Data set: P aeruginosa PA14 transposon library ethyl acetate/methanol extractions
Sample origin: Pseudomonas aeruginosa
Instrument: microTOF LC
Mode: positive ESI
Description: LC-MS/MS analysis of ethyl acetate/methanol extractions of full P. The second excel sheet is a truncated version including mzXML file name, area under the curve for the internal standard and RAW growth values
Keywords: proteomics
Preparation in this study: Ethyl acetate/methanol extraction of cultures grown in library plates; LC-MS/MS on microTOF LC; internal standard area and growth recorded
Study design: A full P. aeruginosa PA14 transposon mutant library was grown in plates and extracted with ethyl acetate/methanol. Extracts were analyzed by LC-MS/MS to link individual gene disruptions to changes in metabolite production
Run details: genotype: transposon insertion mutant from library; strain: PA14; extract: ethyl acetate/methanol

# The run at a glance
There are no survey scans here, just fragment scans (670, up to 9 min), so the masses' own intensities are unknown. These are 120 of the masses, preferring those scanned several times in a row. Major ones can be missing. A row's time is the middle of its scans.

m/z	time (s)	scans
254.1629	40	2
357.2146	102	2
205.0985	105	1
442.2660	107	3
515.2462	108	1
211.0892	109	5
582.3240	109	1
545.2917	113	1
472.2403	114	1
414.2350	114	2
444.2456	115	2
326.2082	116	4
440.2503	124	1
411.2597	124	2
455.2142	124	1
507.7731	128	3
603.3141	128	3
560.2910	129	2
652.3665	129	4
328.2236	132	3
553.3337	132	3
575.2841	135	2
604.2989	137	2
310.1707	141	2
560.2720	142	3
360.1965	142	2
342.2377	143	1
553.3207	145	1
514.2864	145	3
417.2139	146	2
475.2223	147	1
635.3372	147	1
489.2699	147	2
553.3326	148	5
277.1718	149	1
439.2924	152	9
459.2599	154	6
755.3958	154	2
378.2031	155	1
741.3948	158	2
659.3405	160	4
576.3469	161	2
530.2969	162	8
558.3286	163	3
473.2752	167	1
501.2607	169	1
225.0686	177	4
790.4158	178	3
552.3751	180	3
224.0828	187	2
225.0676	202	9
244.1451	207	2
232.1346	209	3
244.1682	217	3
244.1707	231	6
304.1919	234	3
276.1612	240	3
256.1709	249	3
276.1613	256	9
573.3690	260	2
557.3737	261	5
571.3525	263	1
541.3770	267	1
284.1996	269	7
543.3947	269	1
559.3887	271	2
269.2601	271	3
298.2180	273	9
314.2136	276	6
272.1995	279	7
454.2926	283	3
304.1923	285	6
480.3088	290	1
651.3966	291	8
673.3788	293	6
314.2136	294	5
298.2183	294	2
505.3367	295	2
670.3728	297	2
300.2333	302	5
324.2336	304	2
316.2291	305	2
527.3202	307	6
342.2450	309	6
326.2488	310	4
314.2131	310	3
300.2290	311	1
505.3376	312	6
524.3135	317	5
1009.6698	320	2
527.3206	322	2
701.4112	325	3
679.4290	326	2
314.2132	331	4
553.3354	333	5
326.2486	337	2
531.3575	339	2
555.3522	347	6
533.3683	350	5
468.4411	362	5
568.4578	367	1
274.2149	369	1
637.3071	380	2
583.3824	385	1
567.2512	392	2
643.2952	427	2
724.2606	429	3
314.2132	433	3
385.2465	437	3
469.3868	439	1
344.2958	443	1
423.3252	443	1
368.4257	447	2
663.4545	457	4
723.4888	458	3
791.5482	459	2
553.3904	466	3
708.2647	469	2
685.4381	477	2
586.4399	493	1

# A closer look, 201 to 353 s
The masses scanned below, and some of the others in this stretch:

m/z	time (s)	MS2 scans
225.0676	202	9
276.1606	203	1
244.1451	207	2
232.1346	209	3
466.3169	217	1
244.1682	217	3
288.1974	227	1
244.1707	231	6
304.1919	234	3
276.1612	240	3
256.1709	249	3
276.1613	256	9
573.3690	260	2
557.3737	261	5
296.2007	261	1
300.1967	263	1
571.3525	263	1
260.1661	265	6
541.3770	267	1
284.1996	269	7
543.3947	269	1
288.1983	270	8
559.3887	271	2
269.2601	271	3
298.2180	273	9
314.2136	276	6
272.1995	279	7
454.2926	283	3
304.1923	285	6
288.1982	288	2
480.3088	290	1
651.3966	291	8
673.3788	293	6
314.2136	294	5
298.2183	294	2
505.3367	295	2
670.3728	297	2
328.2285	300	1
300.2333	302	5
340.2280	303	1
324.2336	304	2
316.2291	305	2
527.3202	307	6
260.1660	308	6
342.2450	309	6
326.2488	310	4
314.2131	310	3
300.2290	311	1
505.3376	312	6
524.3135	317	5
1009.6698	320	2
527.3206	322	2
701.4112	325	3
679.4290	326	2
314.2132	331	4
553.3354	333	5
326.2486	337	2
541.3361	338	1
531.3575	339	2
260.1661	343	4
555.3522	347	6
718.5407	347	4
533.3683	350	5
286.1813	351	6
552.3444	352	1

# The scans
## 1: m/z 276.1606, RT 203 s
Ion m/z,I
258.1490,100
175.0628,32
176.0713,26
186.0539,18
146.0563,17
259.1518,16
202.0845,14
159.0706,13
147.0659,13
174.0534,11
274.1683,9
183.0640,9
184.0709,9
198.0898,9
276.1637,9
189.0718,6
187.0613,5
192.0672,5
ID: C16H22NO3+; most likely C16H21NO3 as [M+H]+. No structure assigned.
Annotated peaks: m/z 174.0534 C10H8NO2+ (loss of C6H14O); m/z 176.0713 C10H10NO2+ (loss of C6H12O); m/z 192.0672 C10H10NO3+ (loss of C6H12); m/z 198.0898 C13H12NO+; m/z 202.0845 C12H12NO2+ (loss of C4H10O); m/z 258.1490 C16H20NO2+ (loss of H2O)

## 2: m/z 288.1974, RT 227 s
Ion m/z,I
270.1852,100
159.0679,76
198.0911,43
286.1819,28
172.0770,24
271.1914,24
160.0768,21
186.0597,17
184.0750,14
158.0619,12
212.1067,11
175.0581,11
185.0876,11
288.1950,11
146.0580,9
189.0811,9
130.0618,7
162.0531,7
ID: Tentative composition C18H26NO2+. A better scan would help confirm this.
Annotated peaks: m/z 158.0619 C10H8NO+ (loss of C8H18O); m/z 160.0768 C10H10NO+ (loss of C8H16O); m/z 162.0531 C9H8NO2+ (loss of C9H18); m/z 172.0770 C11H10NO+ (loss of C7H16O); m/z 270.1852 C18H24NO+ (loss of H2O); m/z 288.1950 C18H26NO2+ (precursor)

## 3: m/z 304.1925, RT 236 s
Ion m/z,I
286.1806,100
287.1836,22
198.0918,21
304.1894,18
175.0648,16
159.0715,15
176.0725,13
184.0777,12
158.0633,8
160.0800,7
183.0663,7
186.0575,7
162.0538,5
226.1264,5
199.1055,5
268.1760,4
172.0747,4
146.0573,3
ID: Tentative composition C18H26NO3+. A better scan would help confirm this.
Annotated peaks: m/z 162.0538 C9H8NO2+ (loss of C9H18O); m/z 176.0725 C10H10NO2+ (loss of C8H16O); m/z 286.1806 C18H24NO2+ (loss of H2O); m/z 304.1894 C18H26NO3+ (precursor)

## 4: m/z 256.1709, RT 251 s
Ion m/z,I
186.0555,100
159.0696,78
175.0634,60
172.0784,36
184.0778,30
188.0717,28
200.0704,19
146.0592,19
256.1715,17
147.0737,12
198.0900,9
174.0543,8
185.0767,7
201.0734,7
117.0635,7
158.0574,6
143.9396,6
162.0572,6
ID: Tentative composition C17H22NO+. Much of the strong signal is not assigned to this ion.

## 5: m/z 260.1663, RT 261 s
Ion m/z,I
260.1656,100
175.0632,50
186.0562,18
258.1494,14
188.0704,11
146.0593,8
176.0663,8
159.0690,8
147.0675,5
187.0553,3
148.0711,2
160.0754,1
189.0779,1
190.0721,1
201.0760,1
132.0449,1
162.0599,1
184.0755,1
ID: C16H22NO2+; most likely C16H21NO2 as [M+H]+. No structure assigned.
Chance of each structure for C16H21NO2 [M+H]+: 2-heptyl-3-hydroxy-4(1H)-Quinolone, CCCCCCCc1nc2ccccc2c(O)c1O: 38%; not listed: 62%
Annotated peaks: m/z 146.0593 C9H8NO+ (loss of C7H14O); m/z 188.0704 C11H10NO2+ (loss of C5H12); m/z 260.1656 C16H22NO2+ (precursor)

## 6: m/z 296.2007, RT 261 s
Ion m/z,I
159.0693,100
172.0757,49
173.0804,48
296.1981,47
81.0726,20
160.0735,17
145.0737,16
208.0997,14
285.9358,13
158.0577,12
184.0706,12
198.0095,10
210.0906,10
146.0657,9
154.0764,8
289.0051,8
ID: Tentative composition C20H26NO+. A better scan would help confirm this.

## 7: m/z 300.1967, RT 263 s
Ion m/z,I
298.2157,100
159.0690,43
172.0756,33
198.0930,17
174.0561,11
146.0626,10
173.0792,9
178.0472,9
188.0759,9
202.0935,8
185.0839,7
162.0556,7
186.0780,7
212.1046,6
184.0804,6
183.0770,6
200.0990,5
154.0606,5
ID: C19H26NO2+; most likely C19H25NO2 as [M+H]+. No structure assigned.

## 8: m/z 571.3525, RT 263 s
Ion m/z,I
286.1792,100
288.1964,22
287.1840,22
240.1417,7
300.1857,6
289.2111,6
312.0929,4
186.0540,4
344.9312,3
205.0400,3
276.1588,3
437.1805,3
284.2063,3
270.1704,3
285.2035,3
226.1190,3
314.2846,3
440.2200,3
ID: Tentative composition C36H47N2O4+. This ion alone may not settle the call.
Annotated peaks: m/z 286.1792 C18H24NO2+; m/z 288.1964 C18H26NO2+; m/z 289.2111 C14H29N2O4+

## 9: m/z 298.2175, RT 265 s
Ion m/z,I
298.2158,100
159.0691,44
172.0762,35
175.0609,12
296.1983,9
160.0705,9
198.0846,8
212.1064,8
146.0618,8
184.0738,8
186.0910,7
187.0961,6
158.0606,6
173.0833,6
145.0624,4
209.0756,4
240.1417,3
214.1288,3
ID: C20H28NO+; most likely C20H27NO as [M+H]+. No structure assigned.
Annotated peaks: m/z 146.0618 C9H8NO+ (loss of C11H20); m/z 158.0606 C10H8NO+ (loss of C10H20); m/z 172.0762 C11H10NO+ (loss of C9H18); m/z 186.0910 C12H12NO+ (loss of C8H16); m/z 212.1064 C14H14NO+ (loss of C6H14); m/z 298.2158 C20H28NO+ (precursor)

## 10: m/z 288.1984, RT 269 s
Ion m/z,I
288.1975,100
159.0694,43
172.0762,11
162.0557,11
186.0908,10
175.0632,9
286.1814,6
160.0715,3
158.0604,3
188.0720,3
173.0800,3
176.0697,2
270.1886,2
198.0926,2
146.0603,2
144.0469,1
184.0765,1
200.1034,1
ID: The ion is C18H26NO2+.
Annotated peaks: m/z 158.0604 C10H8NO+ (loss of C8H18O); m/z 162.0557 C9H8NO2+ (loss of C9H18); m/z 172.0762 C11H10NO+ (loss of C7H16O); m/z 176.0697 C10H10NO2+ (loss of C8H16); m/z 186.0908 C12H12NO+ (loss of C6H14O); m/z 188.0720 C11H10NO2+ (loss of C7H16); m/z 288.1975 C18H26NO2+ (precursor)

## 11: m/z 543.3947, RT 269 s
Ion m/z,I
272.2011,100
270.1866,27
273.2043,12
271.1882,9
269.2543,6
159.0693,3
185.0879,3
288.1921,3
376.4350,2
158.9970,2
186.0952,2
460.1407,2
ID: Tentative composition C36H51N2O2+.
Annotated peaks: m/z 270.1866 C18H24NO+; m/z 272.2011 C18H26NO+

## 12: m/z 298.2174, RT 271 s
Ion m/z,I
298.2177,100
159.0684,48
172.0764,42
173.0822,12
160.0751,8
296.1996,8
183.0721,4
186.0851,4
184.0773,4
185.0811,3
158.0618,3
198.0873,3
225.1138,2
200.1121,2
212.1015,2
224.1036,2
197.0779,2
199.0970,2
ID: Tentatively CCCCCCCCC=CCc1cc(=O)c2ccccc2[nH]1 or a related isomer (C20H27NO, [M+H]+).
Annotated peaks: m/z 158.0618 C10H8NO+ (loss of C10H20); m/z 160.0751 C10H10NO+ (loss of C10H18); m/z 172.0764 C11H10NO+ (loss of C9H18); m/z 184.0773 C12H10NO+ (loss of C8H18); m/z 298.2177 C20H28NO+ (precursor)

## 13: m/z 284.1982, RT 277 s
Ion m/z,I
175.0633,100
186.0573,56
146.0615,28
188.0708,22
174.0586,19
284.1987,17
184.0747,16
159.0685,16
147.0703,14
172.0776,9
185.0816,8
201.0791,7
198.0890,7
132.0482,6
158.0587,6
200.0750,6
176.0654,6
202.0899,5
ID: Reads as calcium adduct ion (CaC13H30N3O+).

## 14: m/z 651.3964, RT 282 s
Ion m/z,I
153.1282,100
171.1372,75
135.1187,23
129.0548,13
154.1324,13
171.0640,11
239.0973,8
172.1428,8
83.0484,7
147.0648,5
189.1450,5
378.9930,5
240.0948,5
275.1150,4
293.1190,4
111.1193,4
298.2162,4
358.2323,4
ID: C32H59O13+; most likely C32H58O13 as [M+H]+. No structure assigned.
Chance of each structure for C32H58O13 [M+H]+: Rha-Rha-C10-C10, CCCCCCCC(CC(=O)O)OC(=O)CC(CCCCCCC)OC1OC(C)C(O)C(O)C1OC1OC(C)C(O)C(O)C1O: 49%; CCCCCCCC(CC(=O)O)OC(=O)CC(CCCCCCC)OC1OC(C)C(O)C(OC2OC(C)C(O)C(O)C2O)C1O: 10%; not listed: 41%
Annotated peaks: m/z 83.0484 C5H7O+; m/z 129.0548 C6H9O3+; m/z 135.1187 C10H15+; m/z 147.0648 C6H11O4+; m/z 153.1282 C10H17O+; m/z 171.0640 C8H11O4+; m/z 171.1372 C10H19O2+; m/z 275.1150 C12H19O7+; m/z 293.1190 C19H17O3+

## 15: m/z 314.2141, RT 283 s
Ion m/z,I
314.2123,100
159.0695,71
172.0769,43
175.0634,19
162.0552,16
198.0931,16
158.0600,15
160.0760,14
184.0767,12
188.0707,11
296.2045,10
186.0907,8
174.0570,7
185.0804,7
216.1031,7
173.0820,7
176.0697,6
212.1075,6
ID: C20H28NO2+; most likely C20H27NO2 as [M+H]+. No structure assigned.
Annotated peaks: m/z 158.0600 C10H8NO+ (loss of C10H20O); m/z 160.0760 C10H10NO+ (loss of C10H18O); m/z 162.0552 C9H8NO2+ (loss of C11H20); m/z 172.0769 C11H10NO+ (loss of C9H18O); m/z 174.0570 C10H8NO2+ (loss of C10H20); m/z 184.0767 C12H10NO+ (loss of C8H18O); m/z 186.0907 C12H12NO+ (loss of C8H16O); m/z 188.0707 C11H10NO2+ (loss of C9H18); m/z 198.0931 C13H12NO+ (loss of C7H16O); m/z 212.1075 C14H14NO+ (loss of C6H14O); m/z 216.1031 C13H14NO2+ (loss of C7H14); m/z 314.2123 C20H28NO2+ (precursor)

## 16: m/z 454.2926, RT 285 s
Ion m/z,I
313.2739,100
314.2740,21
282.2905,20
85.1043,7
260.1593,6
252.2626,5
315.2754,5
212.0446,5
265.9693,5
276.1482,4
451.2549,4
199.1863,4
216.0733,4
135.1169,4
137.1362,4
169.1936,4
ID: The ion is C21H45NO7P+.
Annotated peaks: m/z 313.2739 C19H37O3+ (loss of C2H8NO4P)

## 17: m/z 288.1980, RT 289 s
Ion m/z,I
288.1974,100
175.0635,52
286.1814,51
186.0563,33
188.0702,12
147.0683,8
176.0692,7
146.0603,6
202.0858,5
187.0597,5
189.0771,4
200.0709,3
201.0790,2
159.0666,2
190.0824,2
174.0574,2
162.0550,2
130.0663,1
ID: Reads as calcium adduct ion (CaC17H30N+).

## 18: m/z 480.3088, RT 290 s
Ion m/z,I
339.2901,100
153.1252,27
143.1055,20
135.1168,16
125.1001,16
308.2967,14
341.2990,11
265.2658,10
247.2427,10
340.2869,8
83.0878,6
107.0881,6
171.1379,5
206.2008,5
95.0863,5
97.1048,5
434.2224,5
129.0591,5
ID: C23H47NO7P+; most likely C23H46NO7P as [M+H]+. No structure assigned.
Annotated peaks: m/z 95.0863 C7H11+; m/z 135.1168 C10H15+; m/z 143.1055 C8H15O2+; m/z 171.1379 C10H19O2+; m/z 247.2427 C18H31+; m/z 308.2967 C20H38NO+ (loss of C3H9O6P); m/z 339.2901 C21H39O3+ (loss of C2H8NO4P); m/z 340.2869 C20H38NO3+ (loss of C3H9O4P)

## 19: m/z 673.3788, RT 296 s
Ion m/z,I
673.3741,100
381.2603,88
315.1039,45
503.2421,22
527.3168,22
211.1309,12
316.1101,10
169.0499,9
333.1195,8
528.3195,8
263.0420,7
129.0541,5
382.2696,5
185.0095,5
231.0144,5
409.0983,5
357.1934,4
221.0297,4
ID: This mass peaks at the same time as that of scan 14, and the two masses fit one molecule, C32H58O13, as [M+H]+ there and [M+Na]+ here. Tentatively Rha-Rha-C10-C10, CCCCCCCC(CC(=O)O)OC(=O)CC(CCCCCCC)OC1OC(C)C(O)C(O)C1OC1OC(C)C(O)C(O)C1O or a related isomer (C32H58O13, [M+Na]+).
Annotated peaks: m/z 169.0499 C8H9O4+; m/z 185.0095 C7H5O6+; m/z 221.0297 C7H9O8+; m/z 231.0144 C8H7O8+; m/z 263.0420 C9H11O9+; m/z 333.1195 C14H21O9+; m/z 357.1934 C18H29O7+; m/z 503.2421 C22H40NaO11+ (loss of C10H18O2); m/z 527.3168 C26H48NaO9+ (loss of C6H10O4); m/z 673.3741 C32H58NaO13+ (precursor)

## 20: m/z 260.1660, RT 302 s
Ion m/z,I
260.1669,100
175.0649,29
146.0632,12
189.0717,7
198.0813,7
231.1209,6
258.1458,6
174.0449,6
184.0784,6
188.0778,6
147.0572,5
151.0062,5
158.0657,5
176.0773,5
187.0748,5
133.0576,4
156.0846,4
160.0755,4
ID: Tentative composition C16H22NO2+. A better scan would help confirm this.

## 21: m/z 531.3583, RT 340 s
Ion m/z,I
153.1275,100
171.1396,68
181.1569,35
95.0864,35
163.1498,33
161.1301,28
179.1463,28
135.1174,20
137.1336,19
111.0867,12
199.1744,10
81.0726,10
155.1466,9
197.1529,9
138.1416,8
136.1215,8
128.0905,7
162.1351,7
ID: Tentative composition C28H51O9+. A better scan would help confirm this.
Chance of each structure for C28H50O9 [M+H]+: CCCCC=CCCCC(CC(=O)OC(CCCCCCC)CC(=O)O)OC1OC(C)C(O)C(O)C1O: 22%; CCCCCCC=CCC(CC(=O)OC(CCCCCCC)CC(=O)O)OC1OC(C)C(O)C(O)C1O: 20%; not listed: 58%
Annotated peaks: m/z 95.0864 C7H11+; m/z 135.1174 C10H15+; m/z 137.1336 C10H17+; m/z 153.1275 C10H17O+; m/z 163.1498 C12H19+; m/z 171.1396 C10H19O2+; m/z 181.1569 C12H21O+; m/z 197.1529 C12H21O2+

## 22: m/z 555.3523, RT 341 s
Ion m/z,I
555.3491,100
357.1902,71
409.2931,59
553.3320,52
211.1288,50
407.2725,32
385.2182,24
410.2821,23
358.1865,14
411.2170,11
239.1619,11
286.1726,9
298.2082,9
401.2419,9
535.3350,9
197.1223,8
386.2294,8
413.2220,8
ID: Tentatively CCCCCCCCCC(CC(=O)O)OC(=O)CC(CCCCCCC)OC1OC(C)C(O)C(O)C1O or a related isomer (C28H52O9, [M+Na]+). A better scan would help confirm this.
Chance of each structure for C28H52O9 [M+Na]+: CCCCCCCCCC(CC(=O)O)OC(=O)CC(CCCCCCC)OC1OC(C)C(O)C(O)C1O: 34%; CCCCCCCCCC(CC(=O)OC(CCCCCCC)CC(=O)O)OC1OC(C)C(O)C(O)C1O: 11%; not listed: 55%
Annotated peaks: m/z 211.1288 C10H20NaO3+; m/z 407.2725 C22H40NaO5+ (loss of C6H12O4); m/z 409.2931 C22H42NaO5+ (loss of C6H10O4); m/z 555.3491 C28H52NaO9+ (precursor)

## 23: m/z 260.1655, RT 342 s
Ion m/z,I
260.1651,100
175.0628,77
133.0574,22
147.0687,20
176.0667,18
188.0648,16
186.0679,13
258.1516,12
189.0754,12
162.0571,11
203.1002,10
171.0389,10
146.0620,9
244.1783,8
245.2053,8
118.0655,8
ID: Tentatively 2-heptyl-3-hydroxy-4(1H)-Quinolone, CCCCCCCc1nc2ccccc2c(O)c1O or a related isomer (C16H21NO2, [M+H]+).

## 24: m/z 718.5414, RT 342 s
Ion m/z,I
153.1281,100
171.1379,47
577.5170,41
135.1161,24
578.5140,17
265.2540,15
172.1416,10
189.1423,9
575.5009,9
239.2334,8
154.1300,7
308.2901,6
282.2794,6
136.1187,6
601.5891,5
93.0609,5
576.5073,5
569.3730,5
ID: Tentative composition C39H77NO8P+.
Annotated peaks: m/z 135.1161 C10H15+; m/z 153.1281 C10H17O+; m/z 171.1379 C10H19O2+; m/z 265.2540 C18H33O+; m/z 282.2794 C18H36NO+; m/z 576.5073 C33H71NO4P+ (loss of C6H6O4); m/z 577.5170 C37H69O4+ (loss of C2H8NO4P); m/z 578.5140 C36H68NO4+ (loss of C3H9O4P)

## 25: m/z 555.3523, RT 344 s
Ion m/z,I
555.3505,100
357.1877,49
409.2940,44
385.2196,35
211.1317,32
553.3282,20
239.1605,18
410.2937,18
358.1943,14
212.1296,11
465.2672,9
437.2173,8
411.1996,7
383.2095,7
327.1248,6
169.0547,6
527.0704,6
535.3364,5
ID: Tentatively CCCCCCCCCC(CC(=O)O)OC(=O)CC(CCCCCCC)OC1OC(C)C(O)C(O)C1O or a related isomer (C28H52O9, [M+Na]+). A better scan would help confirm this.
Chance of each structure for C28H52O9 [M+Na]+: CCCCCCCCCC(CC(=O)O)OC(=O)CC(CCCCCCC)OC1OC(C)C(O)C(O)C1O: 34%; CCCCCCCCCC(CC(=O)OC(CCCCCCC)CC(=O)O)OC1OC(C)C(O)C(O)C1O: 11%; not listed: 55%
Annotated peaks: m/z 239.1605 C12H24NaO3+; m/z 411.1996 C19H32NaO8+ (loss of C9H20O); m/z 555.3505 C28H52NaO9+ (precursor)

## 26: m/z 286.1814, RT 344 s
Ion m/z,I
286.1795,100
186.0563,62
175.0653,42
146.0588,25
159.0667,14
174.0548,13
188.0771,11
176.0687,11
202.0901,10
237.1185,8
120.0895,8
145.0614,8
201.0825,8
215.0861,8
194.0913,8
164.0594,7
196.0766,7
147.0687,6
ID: Tentative composition C18H24NO2+.

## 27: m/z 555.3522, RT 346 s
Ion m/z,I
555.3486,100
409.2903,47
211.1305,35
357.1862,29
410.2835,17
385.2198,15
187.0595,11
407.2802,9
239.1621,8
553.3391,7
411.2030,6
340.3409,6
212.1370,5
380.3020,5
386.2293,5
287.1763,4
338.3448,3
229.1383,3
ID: Tentatively CCCCCCCCCC(CC(=O)O)OC(=O)CC(CCCCCCC)OC1OC(C)C(O)C(O)C1O or a related isomer (C28H52O9, [M+Na]+). A better scan would help confirm this.
Chance of each structure for C28H52O9 [M+Na]+: CCCCCCCCCC(CC(=O)O)OC(=O)CC(CCCCCCC)OC1OC(C)C(O)C(O)C1O: 34%; CCCCCCCCCC(CC(=O)OC(CCCCCCC)CC(=O)O)OC1OC(C)C(O)C(O)C1O: 11%; not listed: 55%
Annotated peaks: m/z 229.1383 C10H22NaO4+; m/z 357.1862 C16H30NaO7+ (loss of C12H22O2); m/z 407.2802 C22H40NaO5+ (loss of C6H12O4); m/z 409.2903 C22H42NaO5+ (loss of C6H10O4); m/z 411.2030 C19H32NaO8+ (loss of C9H20O); m/z 555.3486 C28H52NaO9+ (precursor)

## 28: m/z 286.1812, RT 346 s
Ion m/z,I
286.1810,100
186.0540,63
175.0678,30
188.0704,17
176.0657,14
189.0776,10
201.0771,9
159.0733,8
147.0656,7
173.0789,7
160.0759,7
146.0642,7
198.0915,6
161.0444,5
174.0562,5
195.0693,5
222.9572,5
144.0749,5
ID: Tentative composition C18H24NO2+.
Chance of each structure for C18H23NO2 [M+H]+: 1-hydroxy-2-(non-1-en-1-yl)quinolin-4-one, CCCCCCCC=Cc1cc(=O)c2ccccc2n1O: 21%; 1-hydroxy-2-[(E)-non-2-enyl]quinolin-4-one, CCCCCCC=CCc1cc(=O)c2ccccc2n1O: 7%; not listed: 72%
Annotated peaks: m/z 160.0759 C10H10NO+ (loss of C8H14O); m/z 174.0562 C10H8NO2+ (loss of C8H16); m/z 186.0540 C11H8NO2+ (loss of C7H16); m/z 188.0704 C11H10NO2+ (loss of C7H14); m/z 198.0915 C13H12NO+ (loss of C5H12O); m/z 286.1810 C18H24NO2+ (precursor)

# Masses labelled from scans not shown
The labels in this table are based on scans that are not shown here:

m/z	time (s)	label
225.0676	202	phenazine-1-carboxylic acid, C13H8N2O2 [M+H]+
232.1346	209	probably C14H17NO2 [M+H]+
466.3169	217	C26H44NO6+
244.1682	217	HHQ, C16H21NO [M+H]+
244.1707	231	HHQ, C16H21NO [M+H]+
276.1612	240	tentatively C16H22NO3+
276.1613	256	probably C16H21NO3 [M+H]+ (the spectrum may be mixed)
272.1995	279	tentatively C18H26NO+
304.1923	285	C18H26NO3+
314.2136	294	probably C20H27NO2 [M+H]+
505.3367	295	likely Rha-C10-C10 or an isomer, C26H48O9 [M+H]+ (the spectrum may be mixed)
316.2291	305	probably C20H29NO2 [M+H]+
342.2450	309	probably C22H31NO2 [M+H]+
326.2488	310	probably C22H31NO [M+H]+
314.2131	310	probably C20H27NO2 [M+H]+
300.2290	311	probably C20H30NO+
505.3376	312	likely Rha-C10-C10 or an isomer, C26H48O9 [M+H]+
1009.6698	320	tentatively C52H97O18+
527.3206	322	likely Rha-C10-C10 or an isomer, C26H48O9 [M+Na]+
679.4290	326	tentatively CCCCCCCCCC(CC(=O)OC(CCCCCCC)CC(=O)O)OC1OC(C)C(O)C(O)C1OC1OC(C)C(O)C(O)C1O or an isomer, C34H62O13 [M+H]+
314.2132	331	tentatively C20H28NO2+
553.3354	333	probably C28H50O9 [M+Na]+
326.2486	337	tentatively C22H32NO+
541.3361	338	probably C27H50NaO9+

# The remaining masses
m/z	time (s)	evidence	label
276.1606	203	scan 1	probably C16H21NO3 [M+H]+
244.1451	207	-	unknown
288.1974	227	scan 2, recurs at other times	tentatively C18H26NO2+ (perhaps background, or a peak's tail)
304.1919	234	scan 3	tentatively C18H26NO3+
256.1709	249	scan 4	tentatively C17H22NO+ (the spectrum may be mixed)
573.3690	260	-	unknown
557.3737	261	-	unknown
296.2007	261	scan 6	tentatively C20H26NO+
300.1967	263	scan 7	probably C19H25NO2 [M+H]+
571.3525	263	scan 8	tentatively C36H47N2O4+
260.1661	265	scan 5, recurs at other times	probably C16H21NO2 [M+H]+ (perhaps background, or a peak's tail)
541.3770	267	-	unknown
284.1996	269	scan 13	probably a calcium adduct ion
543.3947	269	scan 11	tentatively C36H51N2O2+
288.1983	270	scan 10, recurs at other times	C18H26NO2+ (perhaps background, or a peak's tail)
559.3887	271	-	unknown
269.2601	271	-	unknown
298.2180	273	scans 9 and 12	tentatively CCCCCCCCC=CCc1cc(=O)c2ccccc2[nH]1 or an isomer, C20H27NO [M+H]+
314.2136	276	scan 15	probably C20H27NO2 [M+H]+
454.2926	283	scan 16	C21H45NO7P+
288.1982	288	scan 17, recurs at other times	probably a calcium adduct ion (perhaps background, or a peak's tail)
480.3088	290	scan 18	probably C23H46NO7P [M+H]+
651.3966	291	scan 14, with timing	probably [M+H]+ of the molecule that gives 673.3788 (tentatively Rha-Rha-C10-C10 or an isomer)
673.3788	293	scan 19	tentatively Rha-Rha-C10-C10 or an isomer, C32H58O13 [M+Na]+
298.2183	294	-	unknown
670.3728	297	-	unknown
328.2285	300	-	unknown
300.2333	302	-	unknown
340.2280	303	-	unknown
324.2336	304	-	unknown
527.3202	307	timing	probably [M+Na]+ of the molecule that gives 505.3376 (likely Rha-C10-C10 or an isomer)
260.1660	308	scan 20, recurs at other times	tentatively C16H22NO2+ (perhaps background, or a peak's tail)
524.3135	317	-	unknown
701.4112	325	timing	probably [M+Na]+ of the molecule that gives 679.4290 (C34H62O13)
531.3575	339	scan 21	tentatively C28H51O9+
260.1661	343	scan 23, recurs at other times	tentatively 2-heptyl-3-hydroxy-4(1H)-Quinolone or an isomer, C16H21NO2 [M+H]+ (perhaps background, or a peak's tail)
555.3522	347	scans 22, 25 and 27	tentatively CCCCCCCCCC(CC(=O)O)OC(=O)CC(CCCCCCC)OC1OC(C)C(O)C(O)C1O or an isomer, C28H52O9 [M+Na]+
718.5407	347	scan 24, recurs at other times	tentatively C39H77NO8P+ (perhaps background, or a peak's tail)
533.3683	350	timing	probably [M+H]+ of the molecule that gives 555.3522 (C28H52O9)
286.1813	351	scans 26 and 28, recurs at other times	tentatively C18H24NO2+ (perhaps background, or a peak's tail)
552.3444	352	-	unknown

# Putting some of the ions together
- At 293 s, 2 masses probably come from one molecule, tentatively Rha-Rha-C10-C10 or an isomer (C32H58O13): 673.3788 [M+Na]+ and 651.3966 [M+H]+.
- At 312 s, 2 masses probably come from one molecule, likely Rha-C10-C10 or an isomer (C26H48O9): 505.3376 [M+H]+ and 527.3202 [M+Na]+.
- At 326 s, 2 masses probably come from one molecule, tentatively CCCCCCCCCC(CC(=O)OC(CCCCCCC)CC(=O)O)OC1OC(C)C(O)C(O)C1OC1OC(C)C(O)C(O)C1O or an isomer (C34H62O13): 679.4290 [M+H]+ and 701.4112 [M+Na]+.
- At 347 s, 2 masses probably come from one molecule, tentatively CCCCCCCCCC(CC(=O)O)OC(=O)CC(CCCCCCC)OC1OC(C)C(O)C(O)C1O or an isomer (C28H52O9): 555.3522 [M+Na]+ and 533.3683 [M+H]+.